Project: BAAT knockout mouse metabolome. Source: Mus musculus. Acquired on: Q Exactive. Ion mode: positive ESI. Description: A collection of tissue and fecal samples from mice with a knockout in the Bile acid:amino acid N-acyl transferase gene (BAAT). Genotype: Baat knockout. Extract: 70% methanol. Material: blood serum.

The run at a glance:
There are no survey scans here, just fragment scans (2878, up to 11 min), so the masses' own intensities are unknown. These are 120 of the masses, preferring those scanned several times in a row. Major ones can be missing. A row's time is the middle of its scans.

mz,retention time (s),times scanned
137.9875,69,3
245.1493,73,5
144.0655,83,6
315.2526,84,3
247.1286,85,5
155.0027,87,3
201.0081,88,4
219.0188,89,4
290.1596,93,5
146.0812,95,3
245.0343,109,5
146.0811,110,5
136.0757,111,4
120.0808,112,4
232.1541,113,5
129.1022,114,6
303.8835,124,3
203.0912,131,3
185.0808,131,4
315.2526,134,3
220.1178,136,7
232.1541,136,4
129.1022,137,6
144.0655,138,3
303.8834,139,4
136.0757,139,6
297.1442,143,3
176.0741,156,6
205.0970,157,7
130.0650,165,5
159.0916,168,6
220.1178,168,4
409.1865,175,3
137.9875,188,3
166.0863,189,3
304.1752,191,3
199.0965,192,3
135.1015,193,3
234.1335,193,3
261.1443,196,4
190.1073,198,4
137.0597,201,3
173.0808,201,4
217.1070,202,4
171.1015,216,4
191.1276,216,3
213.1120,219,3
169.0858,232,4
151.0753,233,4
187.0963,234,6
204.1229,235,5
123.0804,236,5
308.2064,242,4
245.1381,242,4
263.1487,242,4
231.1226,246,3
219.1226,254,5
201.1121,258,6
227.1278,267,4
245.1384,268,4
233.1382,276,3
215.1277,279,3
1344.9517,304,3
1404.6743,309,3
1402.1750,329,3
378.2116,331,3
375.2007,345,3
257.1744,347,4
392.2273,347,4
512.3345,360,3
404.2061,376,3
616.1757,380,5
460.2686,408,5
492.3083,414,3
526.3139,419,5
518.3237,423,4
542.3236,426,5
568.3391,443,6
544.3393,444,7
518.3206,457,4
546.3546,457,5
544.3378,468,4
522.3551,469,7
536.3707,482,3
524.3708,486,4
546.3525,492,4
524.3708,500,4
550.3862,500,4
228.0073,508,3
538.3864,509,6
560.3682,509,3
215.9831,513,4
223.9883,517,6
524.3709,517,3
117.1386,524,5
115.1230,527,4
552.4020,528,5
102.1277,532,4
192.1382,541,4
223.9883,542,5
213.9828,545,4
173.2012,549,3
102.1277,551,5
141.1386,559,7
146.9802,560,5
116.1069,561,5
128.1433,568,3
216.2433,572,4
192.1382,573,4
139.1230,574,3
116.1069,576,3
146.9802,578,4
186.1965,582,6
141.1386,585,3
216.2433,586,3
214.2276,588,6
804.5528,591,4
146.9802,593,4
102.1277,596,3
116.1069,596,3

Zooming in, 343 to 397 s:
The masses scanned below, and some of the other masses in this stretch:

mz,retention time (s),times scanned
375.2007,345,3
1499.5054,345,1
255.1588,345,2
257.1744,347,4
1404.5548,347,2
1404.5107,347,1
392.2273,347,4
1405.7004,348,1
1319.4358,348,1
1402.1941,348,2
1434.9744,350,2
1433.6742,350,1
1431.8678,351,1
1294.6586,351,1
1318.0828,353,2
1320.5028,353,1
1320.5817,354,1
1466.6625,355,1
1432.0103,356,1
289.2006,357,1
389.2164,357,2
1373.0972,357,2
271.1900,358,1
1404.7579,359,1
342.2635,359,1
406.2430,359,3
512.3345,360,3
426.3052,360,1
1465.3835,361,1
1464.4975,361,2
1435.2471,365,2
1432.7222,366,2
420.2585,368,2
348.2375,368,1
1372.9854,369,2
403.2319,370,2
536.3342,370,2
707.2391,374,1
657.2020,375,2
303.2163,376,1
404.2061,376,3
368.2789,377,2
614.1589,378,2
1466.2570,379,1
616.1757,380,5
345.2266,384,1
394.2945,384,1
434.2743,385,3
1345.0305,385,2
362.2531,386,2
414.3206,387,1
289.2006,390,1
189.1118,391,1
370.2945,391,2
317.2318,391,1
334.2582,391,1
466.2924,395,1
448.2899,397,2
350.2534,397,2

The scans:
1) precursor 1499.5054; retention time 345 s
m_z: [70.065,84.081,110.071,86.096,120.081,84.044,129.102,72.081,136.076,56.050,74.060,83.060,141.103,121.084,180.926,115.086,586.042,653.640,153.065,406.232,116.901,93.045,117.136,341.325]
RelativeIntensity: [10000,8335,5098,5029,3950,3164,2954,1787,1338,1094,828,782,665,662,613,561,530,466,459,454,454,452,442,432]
Fragments with one fitting formula: 141.103 C7H13N2O+, 136.076 C8H10NO+, 129.102 C6H13N2O+, 120.081 C8H10N+, 115.086 C5H11N2O+, 110.071 C5H8N3+, 86.096 C5H12N+, 84.081 C5H10N+, 84.044 C4H6NO+, 83.060 C4H7N2+, 74.060 C3H8NO+, 72.081 C4H10N+, 70.065 C4H8N+, 56.050 C3H6N+. Commonly read as 120.081 (phenylalanine immonium), 110.071 (histidine immonium), 86.096 (leucine or isoleucine immonium), though other structures fit. Formula: undetermined. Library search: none.

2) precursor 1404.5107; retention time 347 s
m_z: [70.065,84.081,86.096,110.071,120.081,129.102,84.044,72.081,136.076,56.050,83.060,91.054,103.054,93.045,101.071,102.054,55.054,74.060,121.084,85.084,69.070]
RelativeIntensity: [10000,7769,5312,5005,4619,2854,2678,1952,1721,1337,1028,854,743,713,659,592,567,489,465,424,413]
Fragments with one fitting formula: 136.076 C8H10NO+, 129.102 C6H13N2O+, 120.081 C8H10N+, 110.071 C5H8N3+, 103.054 C8H7+, 102.054 C4H8NO2+, 101.071 C4H9N2O+, 93.045 C5H5N2+, 91.054 C7H7+, 86.096 C5H12N+, 84.081 C5H10N+, 84.044 C4H6NO+, 83.060 C4H7N2+, 72.081 C4H10N+, 70.065 C4H8N+, 56.050 C3H6N+, 55.054 C4H7+. Commonly read as 136.076 (tyrosine immonium), 120.081 (phenylalanine immonium), 110.071 (histidine immonium), though other structures fit. Formula: undetermined. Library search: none.

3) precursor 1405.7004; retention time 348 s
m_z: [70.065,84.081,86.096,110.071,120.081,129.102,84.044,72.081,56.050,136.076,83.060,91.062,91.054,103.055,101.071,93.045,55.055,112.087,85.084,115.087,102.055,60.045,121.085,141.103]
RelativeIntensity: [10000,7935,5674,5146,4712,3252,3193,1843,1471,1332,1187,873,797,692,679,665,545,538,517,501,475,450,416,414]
Fragments with one fitting formula: 136.076 C8H10NO+, 129.102 C6H13N2O+, 120.081 C8H10N+, 110.071 C5H8N3+, 103.055 C8H7+, 93.045 C5H5N2+, 91.054 C7H7+, 86.096 C5H12N+, 84.081 C5H10N+, 84.044 C4H6NO+, 83.060 C4H7N2+, 72.081 C4H10N+, 70.065 C4H8N+, 56.050 C3H6N+, 55.055 C4H7+. Commonly read as 120.081 (phenylalanine immonium), 110.071 (histidine immonium), 86.096 (leucine or isoleucine immonium), though other structures fit. Formula: undetermined. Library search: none.

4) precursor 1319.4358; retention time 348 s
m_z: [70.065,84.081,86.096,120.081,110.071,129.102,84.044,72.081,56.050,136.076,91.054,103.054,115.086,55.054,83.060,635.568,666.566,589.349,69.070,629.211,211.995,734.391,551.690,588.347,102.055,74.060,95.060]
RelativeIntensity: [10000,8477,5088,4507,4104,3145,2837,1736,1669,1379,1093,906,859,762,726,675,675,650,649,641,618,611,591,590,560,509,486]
Fragments with one fitting formula: 136.076 C8H10NO+, 129.102 C6H13N2O+, 120.081 C8H10N+, 115.086 C5H11N2O+, 110.071 C5H8N3+, 103.054 C8H7+, 102.055 C4H8NO2+, 91.054 C7H7+, 86.096 C5H12N+, 84.081 C5H10N+, 84.044 C4H6NO+, 83.060 C4H7N2+, 74.060 C3H8NO+, 72.081 C4H10N+, 70.065 C4H8N+, 69.070 C5H9+, 56.050 C3H6N+, 55.054 C4H7+. Commonly read as 120.081 (phenylalanine immonium), 110.071 (histidine immonium), 86.096 (leucine or isoleucine immonium), though other structures fit. Formula: undetermined. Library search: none.

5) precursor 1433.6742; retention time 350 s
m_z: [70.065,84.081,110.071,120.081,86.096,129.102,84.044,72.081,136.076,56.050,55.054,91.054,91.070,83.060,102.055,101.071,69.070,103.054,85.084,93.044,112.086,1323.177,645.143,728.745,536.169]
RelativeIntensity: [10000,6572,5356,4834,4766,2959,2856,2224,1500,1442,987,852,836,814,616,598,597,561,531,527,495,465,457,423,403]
Fragments with one fitting formula: 136.076 C8H10NO+, 129.102 C6H13N2O+, 120.081 C8H10N+, 110.071 C5H8N3+, 103.054 C8H7+, 102.055 C4H8NO2+, 101.071 C4H9N2O+, 93.044 C5H5N2+, 91.054 C7H7+, 86.096 C5H12N+, 84.081 C5H10N+, 84.044 C4H6NO+, 83.060 C4H7N2+, 72.081 C4H10N+, 70.065 C4H8N+, 69.070 C5H9+, 56.050 C3H6N+, 55.054 C4H7+. Commonly read as 136.076 (tyrosine immonium), 120.081 (phenylalanine immonium), 110.071 (histidine immonium), though other structures fit. Formula: undetermined. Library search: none.

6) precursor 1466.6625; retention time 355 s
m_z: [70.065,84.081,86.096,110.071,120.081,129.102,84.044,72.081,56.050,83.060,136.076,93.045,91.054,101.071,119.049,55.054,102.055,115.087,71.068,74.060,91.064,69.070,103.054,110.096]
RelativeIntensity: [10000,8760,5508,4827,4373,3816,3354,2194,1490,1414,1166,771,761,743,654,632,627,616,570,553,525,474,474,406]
Fragments with one fitting formula: 136.076 C8H10NO+, 129.102 C6H13N2O+, 120.081 C8H10N+, 115.087 C5H11N2O+, 110.071 C5H8N3+, 102.055 C4H8NO2+, 101.071 C4H9N2O+, 93.045 C5H5N2+, 91.054 C7H7+, 86.096 C5H12N+, 84.081 C5H10N+, 84.044 C4H6NO+, 83.060 C4H7N2+, 74.060 C3H8NO+, 72.081 C4H10N+, 70.065 C4H8N+, 56.050 C3H6N+, 55.054 C4H7+. Commonly read as 120.081 (phenylalanine immonium), 110.071 (histidine immonium), 86.096 (leucine or isoleucine immonium), though other structures fit. Formula: undetermined. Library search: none.

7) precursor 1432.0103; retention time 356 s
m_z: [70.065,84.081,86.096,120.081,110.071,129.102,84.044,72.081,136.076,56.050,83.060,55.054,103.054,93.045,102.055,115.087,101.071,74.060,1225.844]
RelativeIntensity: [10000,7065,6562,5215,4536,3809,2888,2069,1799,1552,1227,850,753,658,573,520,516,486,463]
Fragments with one fitting formula: 136.076 C8H10NO+, 129.102 C6H13N2O+, 120.081 C8H10N+, 115.087 C5H11N2O+, 110.071 C5H8N3+, 103.054 C8H7+, 102.055 C4H8NO2+, 101.071 C4H9N2O+, 93.045 C5H5N2+, 86.096 C5H12N+, 84.081 C5H10N+, 84.044 C4H6NO+, 83.060 C4H7N2+, 72.081 C4H10N+, 70.065 C4H8N+, 56.050 C3H6N+, 55.054 C4H7+. Commonly read as 136.076 (tyrosine immonium), 120.081 (phenylalanine immonium), 110.071 (histidine immonium), though other structures fit. Formula: undetermined. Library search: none.

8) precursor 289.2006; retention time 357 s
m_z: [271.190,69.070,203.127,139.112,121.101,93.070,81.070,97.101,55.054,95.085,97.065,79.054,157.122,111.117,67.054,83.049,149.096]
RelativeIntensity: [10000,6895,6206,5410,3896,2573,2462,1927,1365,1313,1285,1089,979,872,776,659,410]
Tentatively neopentyl glycol sebacate, CC(C)(CO)COC(=O)CCCCCCCCC(=O)O (C15H28O5, [M+H]+).
Fragment ions:
m/z 55.054 C4H7+
m/z 67.054 C5H7+
m/z 69.070 C5H9+
m/z 79.054 C6H7+
m/z 81.070 C6H9+
m/z 83.049 C5H7O+
m/z 93.070 C7H9+
m/z 95.085 C7H11+ (C8H18O5 lost)
m/z 97.065 C6H9O+ (C9H20O4 lost)
m/z 97.101 C7H13+ (C8H16O5 lost)
m/z 111.117 C8H15+ (C7H14O5 lost)
m/z 121.101 C9H13+
m/z 139.112 C9H15O+ (C6H14O4 lost)
m/z 149.096 C10H13O+
m/z 157.122 C9H17O2+ (C6H12O3 lost)
m/z 203.127 C10H19O4+ (C5H10O lost)
m/z 271.190 C15H27O4+ (H2O lost)
Chance of each structure for C15H28O5 [M+H]+:
neopentyl glycol sebacate, CC(C)(CO)COC(=O)CCCCCCCCC(=O)O 51%
10-(5-hydroxypentoxy)-10-oxodecanoic acid, O=C(O)CCCCCCCCC(=O)OCCCCCO 4%
10-(4-hydroxypentoxy)-10-oxodecanoic acid, CC(O)CCCOC(=O)CCCCCCCCC(=O)O 4%
none of these 41%

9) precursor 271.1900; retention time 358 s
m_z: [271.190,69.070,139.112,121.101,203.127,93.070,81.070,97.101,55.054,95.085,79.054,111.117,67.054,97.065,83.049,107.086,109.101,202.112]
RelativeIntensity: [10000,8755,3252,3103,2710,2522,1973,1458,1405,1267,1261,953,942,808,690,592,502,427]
Comes out with scan 8, and together they fit one molecule, C15H28O5, as [M+H]+ there and [M+H-H2O]+ here. That would make the ion C15H27O4+.
Fragment ions:
m/z 55.054 C4H7+
m/z 67.054 C5H7+
m/z 69.070 C5H9+
m/z 79.054 C6H7+ (C9H20O4 lost)
m/z 81.070 C6H9+ (C9H18O4 lost)
m/z 83.049 C5H7O+ (C10H20O3 lost)
m/z 93.070 C7H9+ (C8H18O4 lost)
m/z 95.085 C7H11+ (C8H16O4 lost)
m/z 97.065 C6H9O+ (C9H18O3 lost)
m/z 97.101 C7H13+ (C8H14O4 lost)
m/z 107.086 C8H11+ (C7H16O4 lost)
m/z 109.101 C8H13+ (C7H14O4 lost)
m/z 111.117 C8H15+ (C7H12O4 lost)
m/z 121.101 C9H13+ (C6H14O4 lost)
m/z 139.112 C9H15O+ (C6H12O3 lost)
m/z 203.127 C10H19O4+ (C5H8 lost)
m/z 271.190 C15H27O4+ (precursor)

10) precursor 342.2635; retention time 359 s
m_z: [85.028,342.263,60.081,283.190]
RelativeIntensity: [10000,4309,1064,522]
[M+H]+ of CAR 12:1, C19H35NO4 (rule-based lipid annotation).
Fragment ions:
m/z 60.081 C3H10N+
m/z 85.028 C4H5O2+
m/z 283.190 C16H27O4+ (C3H9N lost)
m/z 342.263 C19H36NO4+ (precursor)

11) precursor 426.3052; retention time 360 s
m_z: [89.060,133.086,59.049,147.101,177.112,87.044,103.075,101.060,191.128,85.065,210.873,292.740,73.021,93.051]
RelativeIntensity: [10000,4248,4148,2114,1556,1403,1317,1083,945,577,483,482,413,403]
Likely formula C20H40O8 ([M+NH4]+, ion C20H44NO8+).
Fragment ions:
m/z 59.049 C3H7O+
m/z 85.065 C5H9O+
m/z 87.044 C4H7O2+
m/z 89.060 C4H9O2+
m/z 101.060 C5H9O2+
m/z 103.075 C5H11O2+
m/z 133.086 C6H13O3+
m/z 147.101 C7H15O3+
m/z 177.112 C8H17O4+
m/z 191.128 C9H19O4+

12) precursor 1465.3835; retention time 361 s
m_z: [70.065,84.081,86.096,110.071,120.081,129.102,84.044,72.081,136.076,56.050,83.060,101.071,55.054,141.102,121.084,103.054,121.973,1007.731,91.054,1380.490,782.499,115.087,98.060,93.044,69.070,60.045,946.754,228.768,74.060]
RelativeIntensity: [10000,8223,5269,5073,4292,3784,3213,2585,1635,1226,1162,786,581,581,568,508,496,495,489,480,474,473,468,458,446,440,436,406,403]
Fragments with one fitting formula: 141.102 C7H13N2O+, 136.076 C8H10NO+, 129.102 C6H13N2O+, 120.081 C8H10N+, 110.071 C5H8N3+, 103.054 C8H7+, 101.071 C4H9N2O+, 86.096 C5H12N+, 84.081 C5H10N+, 84.044 C4H6NO+, 83.060 C4H7N2+, 72.081 C4H10N+, 70.065 C4H8N+, 56.050 C3H6N+, 55.054 C4H7+. Commonly read as 136.076 (tyrosine immonium), 120.081 (phenylalanine immonium), 110.071 (histidine immonium), though other structures fit. Formula: undetermined. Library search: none.

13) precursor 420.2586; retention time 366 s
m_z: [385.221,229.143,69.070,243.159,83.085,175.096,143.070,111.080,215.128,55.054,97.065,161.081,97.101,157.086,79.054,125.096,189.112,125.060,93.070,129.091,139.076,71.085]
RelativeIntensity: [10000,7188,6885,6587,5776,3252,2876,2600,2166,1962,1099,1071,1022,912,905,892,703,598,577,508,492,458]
Likely formula C20H34O8 ([M+NH4]+, ion C20H38NO8+).
Fragment ions:
m/z 55.054 C4H7+
m/z 69.070 C5H9+
m/z 71.085 C5H11+
m/z 79.054 C6H7+
m/z 83.085 C6H11+
m/z 93.070 C7H9+
m/z 97.065 C6H9O+
m/z 97.101 C7H13+
m/z 111.080 C7H11O+
m/z 125.060 C7H9O2+
m/z 125.096 C8H13O+
m/z 129.091 C7H13O2+
m/z 139.076 C8H11O2+
m/z 143.070 C7H11O3+
m/z 157.086 C8H13O3+
m/z 161.081 C7H13O4+
m/z 175.096 C8H15O4+
m/z 189.112 C9H17O4+
m/z 215.128 C11H19O4+
m/z 229.143 C12H21O4+ (C8H17NO4 lost)
m/z 243.159 C13H23O4+ (C7H15NO4 lost)
m/z 385.221 C20H33O7+ (H2O + NH3 lost)

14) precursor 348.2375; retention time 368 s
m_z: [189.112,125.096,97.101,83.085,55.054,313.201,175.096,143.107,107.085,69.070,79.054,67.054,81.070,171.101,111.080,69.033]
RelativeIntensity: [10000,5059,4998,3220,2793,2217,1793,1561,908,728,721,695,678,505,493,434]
Likely formula C17H30O6 ([M+NH4]+, ion C17H34NO6+). Class: Fatty Acyls.
Fragment ions:
m/z 55.054 C4H7+
m/z 67.054 C5H7+
m/z 69.033 C4H5O+
m/z 69.070 C5H9+
m/z 79.054 C6H7+
m/z 81.070 C6H9+
m/z 83.085 C6H11+
m/z 97.101 C7H13+
m/z 107.085 C8H11+
m/z 111.080 C7H11O+
m/z 125.096 C8H13O+
m/z 143.107 C8H15O2+
m/z 171.101 C9H15O3+ (C8H19NO3 lost)
m/z 175.096 C8H15O4+ (C9H19NO2 lost)
m/z 189.112 C9H17O4+ (C8H17NO2 lost)
m/z 313.201 C17H29O5+ (H2O + NH3 lost)

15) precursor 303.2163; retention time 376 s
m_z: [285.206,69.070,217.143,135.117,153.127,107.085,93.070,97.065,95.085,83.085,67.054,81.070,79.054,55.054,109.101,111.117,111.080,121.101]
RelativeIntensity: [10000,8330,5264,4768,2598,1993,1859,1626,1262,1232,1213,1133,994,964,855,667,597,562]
Likely formula C16H30O5 ([M+H]+, ion C16H31O5+).
Fragment ions:
m/z 55.054 C4H7+
m/z 67.054 C5H7+
m/z 69.070 C5H9+
m/z 79.054 C6H7+
m/z 81.070 C6H9+
m/z 83.085 C6H11+
m/z 93.070 C7H9+
m/z 95.085 C7H11+
m/z 97.065 C6H9O+
m/z 107.085 C8H11+
m/z 109.101 C8H13+ (C8H18O5 lost)
m/z 111.080 C7H11O+ (C9H20O4 lost)
m/z 111.117 C8H15+ (C8H16O5 lost)
m/z 121.101 C9H13+
m/z 135.117 C10H15+
m/z 153.127 C10H17O+ (C6H14O4 lost)
m/z 217.143 C11H21O4+ (C5H10O lost)
m/z 285.206 C16H29O4+ (H2O lost)
Chance of each structure for C16H30O5 [M+H]+:
CC(C)(CO)COC(=O)CCCCCCCCCC(=O)O (in silico) 18%
none of these 82%

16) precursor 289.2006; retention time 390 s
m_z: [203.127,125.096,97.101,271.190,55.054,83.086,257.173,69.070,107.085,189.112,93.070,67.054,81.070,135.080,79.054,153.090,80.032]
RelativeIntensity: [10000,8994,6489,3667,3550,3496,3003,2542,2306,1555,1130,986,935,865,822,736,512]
Likely formula C15H28O5 ([M+H]+, ion C15H29O5+). Class: Fatty Acyls.
Fragment ions:
m/z 55.054 C4H7+
m/z 67.054 C5H7+
m/z 69.070 C5H9+
m/z 79.054 C6H7+
m/z 81.070 C6H9+
m/z 83.086 C6H11+
m/z 93.070 C7H9+
m/z 97.101 C7H13+ (C8H16O5 lost)
m/z 107.085 C8H11+
m/z 125.096 C8H13O+ (C7H16O4 lost)
m/z 135.080 C9H11O+
m/z 153.090 C9H13O2+
m/z 189.112 C9H17O4+ (C6H12O lost)
m/z 203.127 C10H19O4+ (C5H10O lost)
m/z 271.190 C15H27O4+ (H2O lost)
Chance of each structure for C15H28O5 [M+H]+:
COC(=O)CCCCCCCC(=O)OCC(C)(C)CO (in silico) 11%
none of these 89%

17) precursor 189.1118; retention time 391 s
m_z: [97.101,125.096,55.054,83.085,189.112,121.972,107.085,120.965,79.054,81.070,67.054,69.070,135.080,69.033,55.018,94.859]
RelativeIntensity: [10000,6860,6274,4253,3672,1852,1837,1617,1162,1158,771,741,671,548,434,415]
The ion is C9H17O4+. Class: Fatty Acyls.
Fragment ions:
m/z 55.018 C3H3O+ (C6H14O3 lost)
m/z 55.054 C4H7+ (C5H10O4 lost)
m/z 67.054 C5H7+ (C4H10O4 lost)
m/z 69.033 C4H5O+ (C5H12O3 lost)
m/z 69.070 C5H9+ (C4H8O4 lost)
m/z 79.054 C6H7+
m/z 81.070 C6H9+ (C3H8O4 lost)
m/z 83.085 C6H11+ (C3H6O4 lost)
m/z 97.101 C7H13+ (C2H4O4 lost)
m/z 107.085 C8H11+
m/z 125.096 C8H13O+ (CH2O2 + H2O lost)
m/z 135.080 C9H11O+ (3 H2O lost)
m/z 189.112 C9H17O4+ (precursor)

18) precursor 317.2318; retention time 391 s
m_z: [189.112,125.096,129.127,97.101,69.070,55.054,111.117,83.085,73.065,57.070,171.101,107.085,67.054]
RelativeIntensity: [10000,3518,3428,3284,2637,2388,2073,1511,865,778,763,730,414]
Likely formula C17H32O5 ([M+H]+, ion C17H33O5+).
Fragment ions:
m/z 55.054 C4H7+
m/z 57.070 C4H9+
m/z 67.054 C5H7+
m/z 69.070 C5H9+
m/z 73.065 C4H9O+
m/z 83.085 C6H11+
m/z 97.101 C7H13+
m/z 107.085 C8H11+
m/z 111.117 C8H15+
m/z 125.096 C8H13O+ (C9H20O4 lost)
m/z 129.127 C8H17O+ (C9H16O4 lost)
m/z 171.101 C9H15O3+ (C8H18O2 lost)
m/z 189.112 C9H17O4+ (C8H16O lost)

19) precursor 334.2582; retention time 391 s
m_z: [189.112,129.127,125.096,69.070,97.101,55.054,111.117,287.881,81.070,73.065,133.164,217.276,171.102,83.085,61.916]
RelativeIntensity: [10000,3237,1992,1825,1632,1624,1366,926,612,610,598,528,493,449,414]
Comes out with scan 18, and together they fit one molecule, C17H32O5, as [M+H]+ there and [M+NH4]+ here. The ion is then C17H36NO5+.
Fragment ions:
m/z 55.054 C4H7+
m/z 69.070 C5H9+
m/z 73.065 C4H9O+
m/z 81.070 C6H9+
m/z 83.085 C6H11+
m/z 97.101 C7H13+
m/z 111.117 C8H15+
m/z 125.096 C8H13O+
m/z 129.127 C8H17O+
m/z 171.102 C9H15O3+
m/z 189.112 C9H17O4+ (C8H19NO lost)

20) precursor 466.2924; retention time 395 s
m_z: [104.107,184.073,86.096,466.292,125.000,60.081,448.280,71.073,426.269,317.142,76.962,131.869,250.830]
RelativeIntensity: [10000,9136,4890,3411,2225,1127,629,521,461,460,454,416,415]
Level 3: LPC 14:1 | C22H44NO7P | [M+H]+. The chain is known only by its carbons and double bonds.
Fragment ions:
m/z 60.081 C3H10N+
m/z 86.096 C5H12N+
m/z 104.107 C5H14NO+
m/z 125.000 C2H6O4P+
m/z 184.073 C5H15NO4P+
m/z 466.292 C22H45NO7P+ (precursor)

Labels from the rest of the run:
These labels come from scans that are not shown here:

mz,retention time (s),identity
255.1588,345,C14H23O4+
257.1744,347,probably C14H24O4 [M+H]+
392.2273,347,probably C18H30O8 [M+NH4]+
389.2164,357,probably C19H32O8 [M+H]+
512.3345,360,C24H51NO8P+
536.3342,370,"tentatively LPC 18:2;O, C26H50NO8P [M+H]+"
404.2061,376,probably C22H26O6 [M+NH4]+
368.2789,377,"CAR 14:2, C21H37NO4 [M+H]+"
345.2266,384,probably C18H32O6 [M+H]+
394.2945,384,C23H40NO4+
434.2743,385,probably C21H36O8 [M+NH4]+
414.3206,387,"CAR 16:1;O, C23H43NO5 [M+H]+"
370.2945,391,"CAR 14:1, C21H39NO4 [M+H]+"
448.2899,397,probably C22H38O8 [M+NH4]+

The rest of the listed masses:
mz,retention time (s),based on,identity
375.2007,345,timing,probably [M+H]+ of the molecule that gives 392.2273 (C18H30O8)
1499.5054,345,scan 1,unknown
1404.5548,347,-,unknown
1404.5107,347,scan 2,unknown
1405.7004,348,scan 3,unknown
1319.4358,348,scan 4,unknown
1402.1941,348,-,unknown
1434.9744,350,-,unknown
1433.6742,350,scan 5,unknown
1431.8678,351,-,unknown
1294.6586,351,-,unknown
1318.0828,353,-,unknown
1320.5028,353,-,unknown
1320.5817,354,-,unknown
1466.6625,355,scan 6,unknown
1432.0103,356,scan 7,unknown
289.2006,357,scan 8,"tentatively neopentyl glycol sebacate, C15H28O5 [M+H]+, usually a lab contaminant"
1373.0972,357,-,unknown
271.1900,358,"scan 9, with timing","probably [M+H-H2O]+ of the molecule that gives 289.2006 (tentatively neopentyl glycol sebacate), usually a lab contaminant"
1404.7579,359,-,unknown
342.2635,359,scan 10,"CAR 12:1, C19H35NO4 [M+H]+"
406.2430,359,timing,probably [M+NH4]+ of the molecule that gives 389.2164 (C19H32O8)
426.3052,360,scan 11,probably C20H40O8 [M+NH4]+
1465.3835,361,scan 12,unknown
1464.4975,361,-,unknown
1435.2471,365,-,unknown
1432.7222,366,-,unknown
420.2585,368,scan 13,probably C20H34O8 [M+NH4]+
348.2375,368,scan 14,probably C17H30O6 [M+NH4]+
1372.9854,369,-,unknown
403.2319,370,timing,probably [M+H]+ of the molecule that gives 420.2585 (C20H34O8)
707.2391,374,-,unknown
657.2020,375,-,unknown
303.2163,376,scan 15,probably C16H30O5 [M+H]+
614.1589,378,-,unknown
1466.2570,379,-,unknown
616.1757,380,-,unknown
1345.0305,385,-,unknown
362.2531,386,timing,probably [M+NH4]+ of the molecule that gives 345.2266 (C18H32O6)
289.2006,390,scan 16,probably C15H28O5 [M+H]+
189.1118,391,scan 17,C9H17O4+
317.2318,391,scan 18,probably C17H32O5 [M+H]+
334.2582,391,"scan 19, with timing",probably [M+NH4]+ of the molecule that gives 317.2318 (C17H32O5)
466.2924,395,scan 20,"LPC 14:1, C22H44NO7P [M+H]+"
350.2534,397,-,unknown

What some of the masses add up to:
- At 347 s, 2 masses probably come from one molecule, C18H30O8: 392.2273 [M+NH4]+ and 375.2007 [M+H]+.
- At 357 s, 2 masses probably come from one molecule, tentatively neopentyl glycol sebacate (C15H28O5), usually a lab contaminant: 289.2006 [M+H]+ and 271.1900 [M+H-H2O]+.
- At 357 s, 2 masses probably come from one molecule, C19H32O8: 389.2164 [M+H]+ and 406.2430 [M+NH4]+.
- At 368 s, 2 masses probably come from one molecule, C20H34O8: 420.2585 [M+NH4]+ and 403.2319 [M+H]+.
- At 384 s, 2 masses probably come from one molecule, C18H32O6: 345.2266 [M+H]+ and 362.2531 [M+NH4]+.
- At 391 s, 2 masses probably come from one molecule, C17H32O5: 317.2318 [M+H]+ and 334.2582 [M+NH4]+.